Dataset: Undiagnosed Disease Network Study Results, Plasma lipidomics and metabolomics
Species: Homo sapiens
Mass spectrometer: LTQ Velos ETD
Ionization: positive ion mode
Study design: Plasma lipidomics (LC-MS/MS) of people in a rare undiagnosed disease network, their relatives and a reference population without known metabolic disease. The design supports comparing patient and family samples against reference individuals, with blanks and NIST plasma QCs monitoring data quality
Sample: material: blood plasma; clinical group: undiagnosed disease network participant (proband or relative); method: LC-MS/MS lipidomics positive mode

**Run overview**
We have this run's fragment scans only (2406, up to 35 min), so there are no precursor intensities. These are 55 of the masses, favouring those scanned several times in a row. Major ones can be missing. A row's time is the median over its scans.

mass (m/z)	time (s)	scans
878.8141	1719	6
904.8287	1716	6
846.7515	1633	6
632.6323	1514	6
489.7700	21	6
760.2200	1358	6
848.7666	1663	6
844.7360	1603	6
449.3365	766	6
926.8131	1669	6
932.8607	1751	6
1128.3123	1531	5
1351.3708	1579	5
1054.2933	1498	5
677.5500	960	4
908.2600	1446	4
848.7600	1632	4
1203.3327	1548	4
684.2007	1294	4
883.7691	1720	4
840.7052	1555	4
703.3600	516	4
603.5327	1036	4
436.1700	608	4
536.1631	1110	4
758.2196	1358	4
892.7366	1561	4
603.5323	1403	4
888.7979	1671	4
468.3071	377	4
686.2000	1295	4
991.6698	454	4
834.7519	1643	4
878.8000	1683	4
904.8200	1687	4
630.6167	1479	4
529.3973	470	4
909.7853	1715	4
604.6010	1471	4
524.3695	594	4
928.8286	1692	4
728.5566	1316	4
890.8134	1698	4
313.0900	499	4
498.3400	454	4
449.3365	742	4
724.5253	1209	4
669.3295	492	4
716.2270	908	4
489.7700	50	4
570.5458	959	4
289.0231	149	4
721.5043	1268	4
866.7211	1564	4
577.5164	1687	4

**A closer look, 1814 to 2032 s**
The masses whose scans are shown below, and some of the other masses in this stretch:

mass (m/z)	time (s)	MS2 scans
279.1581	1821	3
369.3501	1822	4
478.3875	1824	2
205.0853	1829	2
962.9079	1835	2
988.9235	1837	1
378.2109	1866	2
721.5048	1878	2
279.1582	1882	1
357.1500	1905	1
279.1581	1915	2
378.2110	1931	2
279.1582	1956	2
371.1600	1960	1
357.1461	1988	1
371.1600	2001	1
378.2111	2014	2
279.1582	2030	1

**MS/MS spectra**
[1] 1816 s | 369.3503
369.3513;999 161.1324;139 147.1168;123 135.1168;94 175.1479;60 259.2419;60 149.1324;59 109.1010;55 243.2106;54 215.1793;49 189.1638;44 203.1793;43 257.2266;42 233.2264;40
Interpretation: Ion formula C27H45+; adduct and structure open. (p = 1.00). Likely class: Steroids and steroid derivatives.
Peak formulas, by exact mass: 109.1010: C8H13+ | 135.1168: C10H15+ | 147.1168: C11H15+ | 149.1324: C11H17+ | 161.1324: C12H17+ | 175.1479: C13H19+ loss of C14H26 | 189.1638: C14H21+ loss of C13H24 | 203.1793: C15H23+ loss of C12H22 | 215.1793: C16H23+ loss of C11H22 | 233.2264: C17H29+ loss of C10H16 | 243.2106: C18H27+ loss of C9H18 | 257.2266: C19H29+ loss of C8H16 | 259.2419: C19H31+ loss of C8H14 | 369.3513: C27H45+ precursor

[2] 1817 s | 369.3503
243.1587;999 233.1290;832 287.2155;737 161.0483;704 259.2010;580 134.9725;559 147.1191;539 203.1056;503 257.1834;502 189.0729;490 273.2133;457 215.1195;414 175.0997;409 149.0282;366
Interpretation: Ion formula C27H45+; adduct and structure open. A better scan would help confirm this. Some main peaks are unassigned, so the spectrum may be mixed.

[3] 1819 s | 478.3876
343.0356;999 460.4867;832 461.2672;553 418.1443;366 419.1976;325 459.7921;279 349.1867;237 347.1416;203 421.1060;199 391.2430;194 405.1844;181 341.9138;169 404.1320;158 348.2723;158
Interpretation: Tentative composition C29H52NO4+. Some main peaks are unassigned, so the spectrum may be mixed.

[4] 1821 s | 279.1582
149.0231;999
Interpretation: Ion C16H23O4+, likely [M+H]+ of C16H22O4; structure open. (p = 0.77). Likely class: Benzene and substituted derivatives.
Peak formulas, by exact mass: 149.0231: C8H5O3+ loss of C8H18O
Structure candidates for C16H22O4 [M+H]+, most likely first: Dibutyl phthalate, CCCCOC(=O)c1ccccc1C(=O)OCCCC: 27% | Diisobutyl phthalate, CC(C)COC(=O)c1ccccc1C(=O)OCC(C)C: 5% | Octyl hydrogen phthalate, CCCCCCCCOC(=O)c1ccccc1C(=O)O: 5% | none of these: 63%

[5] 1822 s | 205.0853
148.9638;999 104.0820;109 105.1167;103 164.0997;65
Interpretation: Tentative composition C12H13O3+. A better scan would help confirm this. Some main peaks are unassigned, so the spectrum may be mixed.

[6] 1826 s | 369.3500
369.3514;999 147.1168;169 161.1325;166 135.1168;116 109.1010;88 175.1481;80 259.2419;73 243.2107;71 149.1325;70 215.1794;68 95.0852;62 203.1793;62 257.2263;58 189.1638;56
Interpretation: Ion formula C27H45+; adduct and structure open. (p = 1.00). Likely class: Steroids and steroid derivatives.
Peak formulas, by exact mass: 95.0852: C7H11+ | 109.1010: C8H13+ | 135.1168: C10H15+ | 147.1168: C11H15+ | 149.1325: C11H17+ | 161.1325: C12H17+ | 175.1481: C13H19+ loss of C14H26 | 189.1638: C14H21+ loss of C13H24 | 203.1793: C15H23+ loss of C12H22 | 215.1794: C16H23+ loss of C11H22 | 243.2107: C18H27+ loss of C9H18 | 257.2263: C19H29+ loss of C8H16 | 259.2419: C19H31+ loss of C8H14 | 369.3514: C27H45+ precursor

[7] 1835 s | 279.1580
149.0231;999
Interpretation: Ion C16H23O4+, likely [M+H]+ of C16H22O4; structure open. (p = 0.91). Likely class: Benzene and substituted derivatives.
Peak formulas, by exact mass: 149.0231: C8H5O3+ loss of C8H18O
Structure candidates for C16H22O4 [M+H]+, most likely first: Dibutyl phthalate, CCCCOC(=O)c1ccccc1C(=O)OCCCC: 29% | Octyl hydrogen phthalate, CCCCCCCCOC(=O)c1ccccc1C(=O)O: 7% | Diisobutyl phthalate, CC(C)COC(=O)c1ccccc1C(=O)OCC(C)C: 6% | none of these: 58%

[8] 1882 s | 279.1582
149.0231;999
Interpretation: Ion C16H23O4+, likely [M+H]+ of C16H22O4; structure open. (p = 0.96). Likely class: Benzene and substituted derivatives.
Peak formulas, by exact mass: 149.0231: C8H5O3+ loss of C8H18O

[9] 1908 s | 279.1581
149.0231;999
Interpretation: Ion C16H23O4+, likely [M+H]+ of C16H22O4; structure open. (p = 0.92). Likely class: Benzene and substituted derivatives.
Peak formulas, by exact mass: 149.0231: C8H5O3+ loss of C8H18O
Structure candidates for C16H22O4 [M+H]+, most likely first: Dibutyl phthalate, CCCCOC(=O)c1ccccc1C(=O)OCCCC: 29% | Octyl hydrogen phthalate, CCCCCCCCOC(=O)c1ccccc1C(=O)O: 7% | Diisobutyl phthalate, CC(C)COC(=O)c1ccccc1C(=O)OCC(C)C: 6% | none of these: 58%

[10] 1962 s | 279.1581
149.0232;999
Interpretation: Ion C16H23O4+, likely [M+H]+ of C16H22O4; structure open. (p = 0.91). Likely class: Benzene and substituted derivatives.
Peak formulas, by exact mass: 149.0232: C8H5O3+ loss of C8H18O
Structure candidates for C16H22O4 [M+H]+, most likely first: Octyl hydrogen phthalate, CCCCCCCCOC(=O)c1ccccc1C(=O)O: 28% | Dibutyl phthalate, CCCCOC(=O)c1ccccc1C(=O)OCCCC: 7% | Diisobutyl phthalate, CC(C)COC(=O)c1ccccc1C(=O)OCC(C)C: 6% | none of these: 59%

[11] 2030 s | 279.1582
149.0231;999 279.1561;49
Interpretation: Ion C16H23O4+, likely [M+H]+ of C16H22O4; structure open. (p = 0.93). Likely class: Benzene and substituted derivatives.
Peak formulas, by exact mass: 149.0231: C8H5O3+ loss of C8H18O | 279.1561: C16H23O4+ precursor
Structure candidates for C16H22O4 [M+H]+, most likely first: Dibutyl phthalate, CCCCOC(=O)c1ccccc1C(=O)OCCCC: 18% | Octyl hydrogen phthalate, CCCCCCCCOC(=O)c1ccccc1C(=O)O: 7% | Diisobutyl phthalate, CC(C)COC(=O)c1ccccc1C(=O)OCC(C)C: 6% | none of these: 69%

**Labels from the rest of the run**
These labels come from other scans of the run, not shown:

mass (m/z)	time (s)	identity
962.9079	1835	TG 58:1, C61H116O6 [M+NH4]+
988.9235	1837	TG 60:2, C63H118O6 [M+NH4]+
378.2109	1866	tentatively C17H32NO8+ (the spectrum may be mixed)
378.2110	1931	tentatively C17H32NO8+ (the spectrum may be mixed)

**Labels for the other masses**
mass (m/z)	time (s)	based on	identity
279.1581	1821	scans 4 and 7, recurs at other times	probably C16H22O4 [M+H]+ (perhaps background, or a peak's tail)
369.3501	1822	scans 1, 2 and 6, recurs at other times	C27H45+ (perhaps background, or a peak's tail)
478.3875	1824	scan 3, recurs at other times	tentatively C29H52NO4+ (the spectrum may be mixed) (perhaps background, or a peak's tail)
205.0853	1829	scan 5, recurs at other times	tentatively C12H13O3+ (the spectrum may be mixed) (perhaps background, or a peak's tail)
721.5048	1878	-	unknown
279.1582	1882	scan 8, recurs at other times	probably C16H22O4 [M+H]+ (perhaps background, or a peak's tail)
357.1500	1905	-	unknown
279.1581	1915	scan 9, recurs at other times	probably C16H22O4 [M+H]+ (perhaps background, or a peak's tail)
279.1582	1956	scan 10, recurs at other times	probably C16H22O4 [M+H]+ (perhaps background, or a peak's tail)
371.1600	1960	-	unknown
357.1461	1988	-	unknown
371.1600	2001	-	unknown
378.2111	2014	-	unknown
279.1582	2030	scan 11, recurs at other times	probably C16H22O4 [M+H]+ (perhaps background, or a peak's tail)